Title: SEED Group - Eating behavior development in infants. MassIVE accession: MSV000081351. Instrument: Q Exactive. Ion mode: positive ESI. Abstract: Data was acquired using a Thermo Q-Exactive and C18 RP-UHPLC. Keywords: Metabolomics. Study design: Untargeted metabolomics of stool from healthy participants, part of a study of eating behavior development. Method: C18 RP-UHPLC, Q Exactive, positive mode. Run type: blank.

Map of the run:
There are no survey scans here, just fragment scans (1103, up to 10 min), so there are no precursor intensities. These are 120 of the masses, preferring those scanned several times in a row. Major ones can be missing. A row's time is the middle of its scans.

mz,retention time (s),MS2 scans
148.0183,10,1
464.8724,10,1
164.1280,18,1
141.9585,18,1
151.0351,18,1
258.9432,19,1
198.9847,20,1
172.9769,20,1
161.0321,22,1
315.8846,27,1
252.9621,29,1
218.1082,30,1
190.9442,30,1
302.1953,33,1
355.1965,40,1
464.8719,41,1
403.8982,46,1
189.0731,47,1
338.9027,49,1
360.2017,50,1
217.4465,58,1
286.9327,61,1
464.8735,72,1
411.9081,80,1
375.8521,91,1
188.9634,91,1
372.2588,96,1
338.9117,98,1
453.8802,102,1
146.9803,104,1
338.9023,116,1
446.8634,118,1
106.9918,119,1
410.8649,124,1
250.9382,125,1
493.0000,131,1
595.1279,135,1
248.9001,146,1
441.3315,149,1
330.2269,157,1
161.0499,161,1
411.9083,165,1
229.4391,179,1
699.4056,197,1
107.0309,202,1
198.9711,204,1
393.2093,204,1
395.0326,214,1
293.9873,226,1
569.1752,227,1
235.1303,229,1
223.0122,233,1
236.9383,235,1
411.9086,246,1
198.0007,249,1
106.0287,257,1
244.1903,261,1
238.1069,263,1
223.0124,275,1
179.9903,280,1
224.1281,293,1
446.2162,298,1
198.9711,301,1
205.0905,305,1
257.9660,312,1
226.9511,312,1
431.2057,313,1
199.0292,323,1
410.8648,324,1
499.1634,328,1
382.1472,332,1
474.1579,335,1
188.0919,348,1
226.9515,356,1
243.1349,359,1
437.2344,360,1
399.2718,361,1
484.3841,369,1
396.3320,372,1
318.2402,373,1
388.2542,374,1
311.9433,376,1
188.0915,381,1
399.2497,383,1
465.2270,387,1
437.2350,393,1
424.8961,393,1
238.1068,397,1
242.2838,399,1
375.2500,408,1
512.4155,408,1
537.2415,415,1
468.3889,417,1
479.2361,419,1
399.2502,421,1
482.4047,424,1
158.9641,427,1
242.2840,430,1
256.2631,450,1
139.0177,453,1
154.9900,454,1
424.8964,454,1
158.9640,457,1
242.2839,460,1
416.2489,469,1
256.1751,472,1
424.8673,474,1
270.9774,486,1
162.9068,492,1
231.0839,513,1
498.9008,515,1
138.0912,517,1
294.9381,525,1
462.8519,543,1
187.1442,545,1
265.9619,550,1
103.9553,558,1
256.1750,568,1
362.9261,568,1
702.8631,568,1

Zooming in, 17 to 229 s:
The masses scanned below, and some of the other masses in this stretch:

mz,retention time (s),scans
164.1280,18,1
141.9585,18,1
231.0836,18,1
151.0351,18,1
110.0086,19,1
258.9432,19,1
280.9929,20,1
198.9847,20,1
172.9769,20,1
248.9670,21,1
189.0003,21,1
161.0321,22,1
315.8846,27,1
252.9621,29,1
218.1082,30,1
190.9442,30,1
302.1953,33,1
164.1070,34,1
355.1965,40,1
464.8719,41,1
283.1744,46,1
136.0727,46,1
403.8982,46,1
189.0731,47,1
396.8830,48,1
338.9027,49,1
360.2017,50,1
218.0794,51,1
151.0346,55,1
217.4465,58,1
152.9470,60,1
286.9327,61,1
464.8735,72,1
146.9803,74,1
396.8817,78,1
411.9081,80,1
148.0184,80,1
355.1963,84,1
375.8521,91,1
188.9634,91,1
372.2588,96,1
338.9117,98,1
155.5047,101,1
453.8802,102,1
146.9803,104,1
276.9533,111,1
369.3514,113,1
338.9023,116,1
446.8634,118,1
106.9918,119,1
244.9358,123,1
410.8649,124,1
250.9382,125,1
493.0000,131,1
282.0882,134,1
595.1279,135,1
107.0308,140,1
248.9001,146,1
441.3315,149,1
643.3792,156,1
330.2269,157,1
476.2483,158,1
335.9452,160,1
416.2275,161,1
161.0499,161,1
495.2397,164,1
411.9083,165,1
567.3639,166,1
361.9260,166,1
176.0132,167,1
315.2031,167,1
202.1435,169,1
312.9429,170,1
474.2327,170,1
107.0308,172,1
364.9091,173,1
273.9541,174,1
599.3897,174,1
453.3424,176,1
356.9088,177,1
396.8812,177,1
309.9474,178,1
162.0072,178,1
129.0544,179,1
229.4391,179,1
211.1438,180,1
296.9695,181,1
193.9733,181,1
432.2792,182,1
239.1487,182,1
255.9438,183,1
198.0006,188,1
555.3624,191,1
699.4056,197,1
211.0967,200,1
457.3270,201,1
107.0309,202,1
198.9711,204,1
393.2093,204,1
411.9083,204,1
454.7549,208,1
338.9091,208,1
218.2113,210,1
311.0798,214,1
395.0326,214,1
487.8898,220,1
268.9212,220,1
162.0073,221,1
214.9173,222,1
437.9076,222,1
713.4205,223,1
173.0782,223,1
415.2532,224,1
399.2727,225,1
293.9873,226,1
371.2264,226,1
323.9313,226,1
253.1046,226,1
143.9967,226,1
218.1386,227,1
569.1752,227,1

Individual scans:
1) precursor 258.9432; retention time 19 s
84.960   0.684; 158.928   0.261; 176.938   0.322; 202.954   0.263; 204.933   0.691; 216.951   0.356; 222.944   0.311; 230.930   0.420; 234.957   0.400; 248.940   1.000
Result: Likely inorganic or metal-containing ion. (p = 0.80)

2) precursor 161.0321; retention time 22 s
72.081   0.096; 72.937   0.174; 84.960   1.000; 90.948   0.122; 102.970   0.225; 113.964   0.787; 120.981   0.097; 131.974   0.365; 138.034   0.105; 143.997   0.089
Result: Likely inorganic or metal-containing ion. (p = 0.80)

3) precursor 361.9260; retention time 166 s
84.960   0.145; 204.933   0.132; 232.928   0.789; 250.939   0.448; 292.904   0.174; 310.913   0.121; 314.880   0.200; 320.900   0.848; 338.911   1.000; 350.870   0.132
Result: Likely inorganic or metal-containing ion. (p = 0.80)

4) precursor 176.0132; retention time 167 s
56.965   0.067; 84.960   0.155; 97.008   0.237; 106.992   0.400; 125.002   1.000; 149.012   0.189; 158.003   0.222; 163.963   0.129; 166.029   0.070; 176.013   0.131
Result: Probably not a sample metabolite as such: calcium adduct ion, CaC6H6N3O+. (p = 0.83)

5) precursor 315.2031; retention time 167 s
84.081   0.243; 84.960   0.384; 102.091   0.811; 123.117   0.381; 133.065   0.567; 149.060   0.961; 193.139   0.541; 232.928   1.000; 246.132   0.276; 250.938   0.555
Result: Low-mass fragments fit 123.117 C9H15+, 102.091 C5H12NO+, 84.081 C5H10N+. Possible markers: 84.081 (lysine or pipecolate immonium).

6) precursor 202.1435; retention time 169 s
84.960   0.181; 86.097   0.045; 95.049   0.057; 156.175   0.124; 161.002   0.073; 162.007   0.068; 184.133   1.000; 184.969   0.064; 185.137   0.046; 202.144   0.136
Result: Best ion formula, uncertain: C10H20NO3+. (p = 0.88).
Peaks: 202.144: C10H20NO3+ precursor; 184.133: C10H18NO2+; 95.049: C6H7O+; 86.097: C5H12N+

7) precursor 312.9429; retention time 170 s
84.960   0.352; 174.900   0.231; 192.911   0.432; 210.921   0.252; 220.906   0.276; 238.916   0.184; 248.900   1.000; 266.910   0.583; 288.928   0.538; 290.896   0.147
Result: Likely inorganic or metal-containing ion. (p = 0.80)

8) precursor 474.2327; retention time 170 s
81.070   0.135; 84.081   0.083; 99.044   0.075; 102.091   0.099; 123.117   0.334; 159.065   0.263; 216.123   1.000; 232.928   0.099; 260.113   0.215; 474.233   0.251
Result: Best ion formula, uncertain: C22H36NO10+. (p = 0.70).
Peaks: 474.233: C22H36NO10+ precursor; 260.113: C11H18NO6+; 216.123: C10H18NO4+; 159.065: C7H11O4+; 123.117: C9H15+; 102.091: C5H12NO+; 99.044: C5H7O2+; 84.081: C5H10N+; 81.070: C6H9+

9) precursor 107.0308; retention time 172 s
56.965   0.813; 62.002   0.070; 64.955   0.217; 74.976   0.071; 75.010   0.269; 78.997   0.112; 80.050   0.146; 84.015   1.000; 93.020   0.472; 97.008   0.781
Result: No confident match or formula.

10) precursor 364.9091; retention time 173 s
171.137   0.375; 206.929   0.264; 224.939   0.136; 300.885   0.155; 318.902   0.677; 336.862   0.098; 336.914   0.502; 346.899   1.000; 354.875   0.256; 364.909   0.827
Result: Likely inorganic or metal-containing ion. (p = 0.80)

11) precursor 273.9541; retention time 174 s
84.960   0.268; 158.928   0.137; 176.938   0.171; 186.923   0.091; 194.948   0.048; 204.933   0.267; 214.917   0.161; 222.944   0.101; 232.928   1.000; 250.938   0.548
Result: Likely inorganic or metal-containing ion. (p = 0.80)

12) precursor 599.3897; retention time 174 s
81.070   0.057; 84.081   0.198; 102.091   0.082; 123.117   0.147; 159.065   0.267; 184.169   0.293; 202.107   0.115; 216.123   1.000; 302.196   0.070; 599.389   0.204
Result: Best ion formula, uncertain: C31H55N2O9+. (p = 0.67).
Peaks: 599.389: C31H55N2O9+ precursor; 302.196: C15H28NO5+; 216.123: C10H18NO4+; 202.107: C9H16NO4+; 184.169: C11H22NO+; 159.065: C7H11O4+; 123.117: C9H15+; 102.091: C5H12NO+; 84.081: C5H10N+; 81.070: C6H9+

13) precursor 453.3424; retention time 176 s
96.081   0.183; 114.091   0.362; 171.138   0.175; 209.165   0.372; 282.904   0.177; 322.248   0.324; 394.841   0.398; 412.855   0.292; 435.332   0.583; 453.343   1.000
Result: The ion is C24H45N4O4+. (p = 0.96). Likely class: Lactams. This scan alone may not settle the call.
Peaks: 453.343: C24H45N4O4+ precursor; 435.332: C24H43N4O3+; 322.248: C18H32N3O2+; 209.165: C12H21N2O+; 171.138: C10H19O2+; 114.091: C6H12NO+; 96.081: C6H10N+

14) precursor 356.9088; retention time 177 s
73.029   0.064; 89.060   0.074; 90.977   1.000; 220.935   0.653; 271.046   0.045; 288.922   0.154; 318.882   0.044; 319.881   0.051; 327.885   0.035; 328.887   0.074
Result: Low-mass fragments fit 89.060 C4H9O2+, 73.029 C3H5O2+.

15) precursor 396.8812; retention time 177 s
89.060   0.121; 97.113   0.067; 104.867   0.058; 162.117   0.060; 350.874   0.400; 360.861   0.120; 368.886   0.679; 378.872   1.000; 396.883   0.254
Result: Likely inorganic or metal-containing ion. (p = 0.80)

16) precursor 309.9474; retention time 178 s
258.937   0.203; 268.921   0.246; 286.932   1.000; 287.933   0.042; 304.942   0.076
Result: Likely inorganic or metal-containing ion. (p = 0.80)

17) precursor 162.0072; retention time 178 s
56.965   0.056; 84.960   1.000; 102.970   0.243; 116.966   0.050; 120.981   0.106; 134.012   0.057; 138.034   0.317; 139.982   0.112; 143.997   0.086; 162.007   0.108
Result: Likely inorganic or metal-containing ion. (p = 0.80)

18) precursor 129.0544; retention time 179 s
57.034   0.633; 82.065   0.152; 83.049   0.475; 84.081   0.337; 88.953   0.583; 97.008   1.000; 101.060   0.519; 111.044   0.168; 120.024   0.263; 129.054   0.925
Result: Mass differences fit H2O to 111.044, CO to 101.060, CH2O2 to 83.049. Low-mass fragments fit 111.044 C6H7O2+, 101.060 C5H9O2+, 83.049 C5H7O+, 57.034 C3H5O+.

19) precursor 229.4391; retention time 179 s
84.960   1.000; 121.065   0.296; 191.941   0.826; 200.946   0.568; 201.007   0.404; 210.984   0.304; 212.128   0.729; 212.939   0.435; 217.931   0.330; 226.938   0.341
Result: Unknown.

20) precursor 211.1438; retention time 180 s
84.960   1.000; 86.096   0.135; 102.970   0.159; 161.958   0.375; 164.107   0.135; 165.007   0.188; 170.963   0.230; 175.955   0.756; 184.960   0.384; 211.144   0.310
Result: Best ion formula, uncertain: C11H19N2O2+. Another ion of the same compound would help confirm this. Much of the strong signal is not assigned to this ion.

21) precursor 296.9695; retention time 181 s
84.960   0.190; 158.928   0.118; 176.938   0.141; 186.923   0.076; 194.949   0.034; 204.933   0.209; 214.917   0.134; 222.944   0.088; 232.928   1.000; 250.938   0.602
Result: Likely inorganic or metal-containing ion. (p = 0.80)

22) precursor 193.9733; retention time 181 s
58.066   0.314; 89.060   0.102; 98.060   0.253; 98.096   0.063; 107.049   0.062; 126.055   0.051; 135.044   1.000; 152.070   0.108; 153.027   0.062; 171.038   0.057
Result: Unknown.

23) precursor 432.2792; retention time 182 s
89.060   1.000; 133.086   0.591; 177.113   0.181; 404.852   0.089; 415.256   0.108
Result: [M+NH4]+ of C18H38O10, probably Nonaethylene glycol, OCCOCCOCCOCCOCCOCCOCCOCCOCCO. (p = 0.87). Likely class: Organooxygen compounds.
Possible structures for C18H38O10 [M+NH4]+ (probability): Nonaethylene glycol, OCCOCCOCCOCCOCCOCCOCCOCCOCCO 87%; other 13%
Peaks: 415.256: C18H39O10+; 177.113: C8H17O4+ from *CCOCCOCCOCCO; 133.086: C6H13O3+ from *CCOCCOCCO; 89.060: C4H9O2+ from *CCOCCO

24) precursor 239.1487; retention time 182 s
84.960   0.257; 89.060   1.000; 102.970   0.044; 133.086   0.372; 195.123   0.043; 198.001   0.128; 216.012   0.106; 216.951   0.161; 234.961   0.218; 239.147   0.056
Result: [M+H]+ of C10H22O6, probably pentaethylene glycol, OCCOCCOCCOCCOCCO. (p = 0.87).
Possible structures for C10H22O6 [M+H]+ (probability): pentaethylene glycol, OCCOCCOCCOCCOCCO 87%; other 13%
Peaks: 239.147: C10H23O6+ precursor; 195.123: C8H19O5+; 133.086: C6H13O3+ from *CCOCCOCCO; 89.060: C4H9O2+ from *CCOCCO

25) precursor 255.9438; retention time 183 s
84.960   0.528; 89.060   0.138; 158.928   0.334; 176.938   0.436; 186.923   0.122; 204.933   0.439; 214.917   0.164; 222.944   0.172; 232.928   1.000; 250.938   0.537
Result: Likely inorganic or metal-containing ion. (p = 0.80)

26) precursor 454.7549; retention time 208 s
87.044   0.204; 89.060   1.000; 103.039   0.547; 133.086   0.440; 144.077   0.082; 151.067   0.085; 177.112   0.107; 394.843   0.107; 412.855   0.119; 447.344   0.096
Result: Low-mass fragments fit 133.086 C6H13O3+, 103.039 C4H7O3+, 89.060 C4H9O2+, 87.044 C4H7O2+. Possible markers: 133.086 (polyethylene glycol unit), 89.060 (polyethylene glycol unit).

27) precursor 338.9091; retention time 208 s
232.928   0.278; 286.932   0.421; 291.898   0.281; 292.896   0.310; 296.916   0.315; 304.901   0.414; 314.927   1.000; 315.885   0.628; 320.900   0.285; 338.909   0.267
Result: Likely inorganic or metal-containing ion. (p = 0.80)

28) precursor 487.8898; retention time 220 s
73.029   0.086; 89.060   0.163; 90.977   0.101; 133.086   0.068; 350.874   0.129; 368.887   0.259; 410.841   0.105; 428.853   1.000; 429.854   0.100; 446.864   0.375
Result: Likely inorganic or metal-containing ion. (p = 0.80)

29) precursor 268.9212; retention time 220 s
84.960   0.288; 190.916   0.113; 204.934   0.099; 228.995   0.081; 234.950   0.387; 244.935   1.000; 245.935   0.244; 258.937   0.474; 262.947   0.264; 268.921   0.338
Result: Likely inorganic or metal-containing ion. (p = 0.80)

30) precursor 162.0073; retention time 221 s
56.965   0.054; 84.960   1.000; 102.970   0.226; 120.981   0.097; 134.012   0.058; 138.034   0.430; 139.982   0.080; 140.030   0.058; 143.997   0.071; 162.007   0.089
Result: Likely metal adduct ion. (p = 0.64)

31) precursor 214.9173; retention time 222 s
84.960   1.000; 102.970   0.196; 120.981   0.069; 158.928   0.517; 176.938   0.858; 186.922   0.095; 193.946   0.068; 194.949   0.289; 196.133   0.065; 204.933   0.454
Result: Likely inorganic or metal-containing ion. (p = 0.80)

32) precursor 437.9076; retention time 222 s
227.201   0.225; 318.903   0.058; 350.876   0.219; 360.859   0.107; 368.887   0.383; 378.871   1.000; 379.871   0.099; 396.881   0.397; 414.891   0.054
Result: Likely inorganic or metal-containing ion. (p = 0.80)

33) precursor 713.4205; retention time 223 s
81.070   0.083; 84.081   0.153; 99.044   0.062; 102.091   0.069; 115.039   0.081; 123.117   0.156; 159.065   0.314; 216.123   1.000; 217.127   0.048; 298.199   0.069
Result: Best ion formula, uncertain: C36H61N2O12+. (p = 0.67).
Peaks: 216.123: C10H18NO4+; 159.065: C7H11O4+; 123.117: C9H15+; 115.039: C5H7O3+; 102.091: C5H12NO+; 99.044: C5H7O2+; 84.081: C5H10N+; 81.070: C6H9+

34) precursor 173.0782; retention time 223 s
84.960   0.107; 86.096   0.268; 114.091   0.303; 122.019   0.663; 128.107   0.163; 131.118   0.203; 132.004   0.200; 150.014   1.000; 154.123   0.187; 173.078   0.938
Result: Unknown.

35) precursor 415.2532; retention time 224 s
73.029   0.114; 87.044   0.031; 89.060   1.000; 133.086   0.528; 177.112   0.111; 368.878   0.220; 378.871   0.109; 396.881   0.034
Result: [M+H]+ of C18H38O10; best candidate, uncertain: Nonaethylene glycol, OCCOCCOCCOCCOCCOCCOCCOCCOCCO. (p = 0.60).
Possible structures for C18H38O10 [M+H]+ (probability): Nonaethylene glycol, OCCOCCOCCOCCOCCOCCOCCOCCOCCO 60%; other 40%
Peaks: 177.112: C8H17O4+; 133.086: C6H13O3+; 89.060: C4H9O2+; 73.029: C3H5O2+

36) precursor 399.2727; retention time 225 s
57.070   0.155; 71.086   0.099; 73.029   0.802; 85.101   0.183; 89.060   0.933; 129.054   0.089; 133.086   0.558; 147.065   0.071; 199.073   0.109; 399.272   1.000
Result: Ion C22H39O6+, likely [M+H]+ of C22H38O6; structure open. This scan alone may not settle the call. (p = 0.84).
Peaks: 399.272: C22H39O6+ precursor; 147.065: C6H11O4+; 129.054: C6H9O3+; 85.101: C6H13+; 73.029: C3H5O2+; 71.086: C5H11+; 57.070: C4H9+

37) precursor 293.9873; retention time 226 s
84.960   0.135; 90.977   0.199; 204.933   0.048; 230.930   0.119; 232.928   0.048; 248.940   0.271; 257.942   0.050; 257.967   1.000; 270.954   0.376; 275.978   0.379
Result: Likely inorganic or metal-containing ion. (p = 0.80)

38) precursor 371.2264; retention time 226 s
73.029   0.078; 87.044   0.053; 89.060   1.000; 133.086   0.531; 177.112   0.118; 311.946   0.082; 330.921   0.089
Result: [M+H]+ of C16H34O9, probably Octaethylene glycol, OCCOCCOCCOCCOCCOCCOCCOCCO. (p = 0.90). Likely class: Organooxygen compounds.
Possible structures for C16H34O9 [M+H]+ (probability): Octaethylene glycol, OCCOCCOCCOCCOCCOCCOCCOCCO 90%; other 10%
Peaks: 177.112: C8H17O4+ from *CCOCCOCCOCCO; 133.086: C6H13O3+ from *CCOCCOCCO; 89.060: C4H9O2+ from *CCOCCO; 87.044: C4H7O2+; 73.029: C3H5O2+

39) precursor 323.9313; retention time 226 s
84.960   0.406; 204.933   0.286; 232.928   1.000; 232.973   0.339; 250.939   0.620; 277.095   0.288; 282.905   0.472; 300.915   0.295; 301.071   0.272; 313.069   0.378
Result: Likely inorganic or metal-containing ion. (p = 0.80)

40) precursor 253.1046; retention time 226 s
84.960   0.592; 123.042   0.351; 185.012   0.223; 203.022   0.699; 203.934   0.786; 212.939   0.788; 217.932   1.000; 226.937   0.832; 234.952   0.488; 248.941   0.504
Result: Best ion formula, uncertain: C11H18NaO5+. This spectrum alone may not be enough to confirm it. Much of the strong signal is not assigned to this ion.

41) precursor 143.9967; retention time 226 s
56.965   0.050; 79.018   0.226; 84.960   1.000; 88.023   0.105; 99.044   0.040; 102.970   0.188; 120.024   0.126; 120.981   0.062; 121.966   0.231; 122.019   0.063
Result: Likely inorganic or metal-containing ion. (p = 0.80)

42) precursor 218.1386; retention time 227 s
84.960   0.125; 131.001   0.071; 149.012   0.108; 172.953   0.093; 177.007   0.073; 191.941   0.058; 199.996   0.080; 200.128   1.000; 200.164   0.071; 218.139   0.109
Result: Best ion formula, uncertain: C10H20NO4+. (p = 0.86).
Peaks: 218.139: C10H20NO4+ precursor; 200.128: C10H18NO3+

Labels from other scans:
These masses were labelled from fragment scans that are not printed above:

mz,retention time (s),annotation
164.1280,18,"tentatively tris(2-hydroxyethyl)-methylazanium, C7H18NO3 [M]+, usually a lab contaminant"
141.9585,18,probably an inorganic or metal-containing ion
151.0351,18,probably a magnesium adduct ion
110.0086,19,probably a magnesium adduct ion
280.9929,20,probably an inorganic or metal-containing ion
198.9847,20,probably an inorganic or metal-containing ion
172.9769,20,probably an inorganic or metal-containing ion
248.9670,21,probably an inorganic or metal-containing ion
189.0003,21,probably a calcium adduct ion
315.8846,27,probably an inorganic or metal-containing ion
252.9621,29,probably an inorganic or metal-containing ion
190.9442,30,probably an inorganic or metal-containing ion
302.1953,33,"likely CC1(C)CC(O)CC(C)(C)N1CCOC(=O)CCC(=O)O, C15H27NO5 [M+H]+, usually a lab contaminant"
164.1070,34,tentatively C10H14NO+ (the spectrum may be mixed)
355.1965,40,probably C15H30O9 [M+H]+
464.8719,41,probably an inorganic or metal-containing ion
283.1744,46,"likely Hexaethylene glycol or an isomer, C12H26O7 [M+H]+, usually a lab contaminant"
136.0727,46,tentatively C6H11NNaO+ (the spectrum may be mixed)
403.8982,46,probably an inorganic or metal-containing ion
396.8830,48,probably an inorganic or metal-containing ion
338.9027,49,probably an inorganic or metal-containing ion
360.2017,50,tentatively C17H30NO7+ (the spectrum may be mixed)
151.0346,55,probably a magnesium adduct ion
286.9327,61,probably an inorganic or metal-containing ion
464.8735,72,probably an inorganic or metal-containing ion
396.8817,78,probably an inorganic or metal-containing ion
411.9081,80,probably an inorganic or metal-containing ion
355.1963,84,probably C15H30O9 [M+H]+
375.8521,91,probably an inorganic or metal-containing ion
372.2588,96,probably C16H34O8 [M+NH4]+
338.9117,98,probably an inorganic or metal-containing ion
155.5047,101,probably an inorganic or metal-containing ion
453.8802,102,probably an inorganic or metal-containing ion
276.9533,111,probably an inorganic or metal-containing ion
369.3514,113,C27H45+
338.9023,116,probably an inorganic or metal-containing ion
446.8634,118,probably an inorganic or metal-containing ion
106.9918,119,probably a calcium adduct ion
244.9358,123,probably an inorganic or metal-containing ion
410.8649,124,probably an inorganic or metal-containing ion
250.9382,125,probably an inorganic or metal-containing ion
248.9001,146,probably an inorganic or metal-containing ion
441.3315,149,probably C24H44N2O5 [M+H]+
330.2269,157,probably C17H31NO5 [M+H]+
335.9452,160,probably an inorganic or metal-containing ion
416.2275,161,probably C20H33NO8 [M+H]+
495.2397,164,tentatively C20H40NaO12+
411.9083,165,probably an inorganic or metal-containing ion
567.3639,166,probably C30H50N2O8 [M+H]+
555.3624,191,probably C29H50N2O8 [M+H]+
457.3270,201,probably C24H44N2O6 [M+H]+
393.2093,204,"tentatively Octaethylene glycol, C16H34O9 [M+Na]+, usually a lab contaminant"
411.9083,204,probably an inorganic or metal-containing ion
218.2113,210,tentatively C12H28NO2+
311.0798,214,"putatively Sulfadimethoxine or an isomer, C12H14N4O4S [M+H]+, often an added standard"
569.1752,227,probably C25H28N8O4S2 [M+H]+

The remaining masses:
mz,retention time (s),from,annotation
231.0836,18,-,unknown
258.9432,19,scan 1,probably an inorganic or metal-containing ion
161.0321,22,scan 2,probably an inorganic or metal-containing ion
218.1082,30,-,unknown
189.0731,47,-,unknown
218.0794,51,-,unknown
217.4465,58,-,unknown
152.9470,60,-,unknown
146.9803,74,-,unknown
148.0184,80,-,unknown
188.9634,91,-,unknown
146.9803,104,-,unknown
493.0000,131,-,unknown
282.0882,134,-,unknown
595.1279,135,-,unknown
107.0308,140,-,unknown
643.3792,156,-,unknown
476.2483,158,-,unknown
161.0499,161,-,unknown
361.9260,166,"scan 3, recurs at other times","probably an inorganic or metal-containing ion (perhaps background, or a peak's tail)"
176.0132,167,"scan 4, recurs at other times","probably a calcium adduct ion (perhaps background, or a peak's tail)"
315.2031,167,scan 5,unknown
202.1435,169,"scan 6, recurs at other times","tentatively C10H20NO3+ (perhaps background, or a peak's tail)"
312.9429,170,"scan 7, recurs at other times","probably an inorganic or metal-containing ion (perhaps background, or a peak's tail)"
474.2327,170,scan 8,tentatively C22H36NO10+
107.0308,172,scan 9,unknown
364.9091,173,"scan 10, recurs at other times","probably an inorganic or metal-containing ion (perhaps background, or a peak's tail)"
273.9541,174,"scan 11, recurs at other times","probably an inorganic or metal-containing ion (perhaps background, or a peak's tail)"
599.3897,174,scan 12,tentatively C31H55N2O9+
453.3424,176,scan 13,probably C24H45N4O4+
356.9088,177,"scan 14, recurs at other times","unknown (perhaps background, or a peak's tail)"
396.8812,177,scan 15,probably an inorganic or metal-containing ion
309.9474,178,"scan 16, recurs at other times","probably an inorganic or metal-containing ion (perhaps background, or a peak's tail)"
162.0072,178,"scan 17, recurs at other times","probably an inorganic or metal-containing ion (perhaps background, or a peak's tail)"
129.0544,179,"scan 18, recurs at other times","unknown (perhaps background, or a peak's tail)"
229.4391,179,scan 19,unknown
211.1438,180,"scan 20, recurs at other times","tentatively C11H19N2O2+ (the spectrum may be mixed) (perhaps background, or a peak's tail)"
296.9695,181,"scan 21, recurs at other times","probably an inorganic or metal-containing ion (perhaps background, or a peak's tail)"
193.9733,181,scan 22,unknown
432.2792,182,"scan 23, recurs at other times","likely Nonaethylene glycol, C18H38O10 [M+NH4]+, usually a lab contaminant (perhaps background, or a peak's tail)"
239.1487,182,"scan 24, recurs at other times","likely pentaethylene glycol, C10H22O6 [M+H]+, usually a lab contaminant (perhaps background, or a peak's tail)"
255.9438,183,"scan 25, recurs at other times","probably an inorganic or metal-containing ion (perhaps background, or a peak's tail)"
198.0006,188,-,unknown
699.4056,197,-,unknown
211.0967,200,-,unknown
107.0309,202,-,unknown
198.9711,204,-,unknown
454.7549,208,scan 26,unknown
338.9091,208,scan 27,probably an inorganic or metal-containing ion
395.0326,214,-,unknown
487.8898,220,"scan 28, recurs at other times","probably an inorganic or metal-containing ion (perhaps background, or a peak's tail)"
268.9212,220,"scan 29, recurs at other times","probably an inorganic or metal-containing ion (perhaps background, or a peak's tail)"
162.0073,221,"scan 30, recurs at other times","probably a metal adduct ion (perhaps background, or a peak's tail)"
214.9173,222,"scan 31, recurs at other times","probably an inorganic or metal-containing ion (perhaps background, or a peak's tail)"
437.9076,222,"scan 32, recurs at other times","probably an inorganic or metal-containing ion (perhaps background, or a peak's tail)"
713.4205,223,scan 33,tentatively C36H61N2O12+
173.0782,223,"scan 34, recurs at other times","unknown (perhaps background, or a peak's tail)"
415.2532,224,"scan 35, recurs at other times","tentatively Nonaethylene glycol, C18H38O10 [M+H]+, usually a lab contaminant (perhaps background, or a peak's tail)"
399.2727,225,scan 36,probably C22H38O6 [M+H]+
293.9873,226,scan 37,probably an inorganic or metal-containing ion
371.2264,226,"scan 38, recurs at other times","likely Octaethylene glycol, C16H34O9 [M+H]+, usually a lab contaminant (perhaps background, or a peak's tail)"
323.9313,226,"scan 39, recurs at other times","probably an inorganic or metal-containing ion (perhaps background, or a peak's tail)"
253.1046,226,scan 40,tentatively C11H18NaO5+ (the spectrum may be mixed)
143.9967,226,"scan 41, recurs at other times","probably an inorganic or metal-containing ion (perhaps background, or a peak's tail)"
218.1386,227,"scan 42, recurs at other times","tentatively C10H20NO4+ (perhaps background, or a peak's tail)"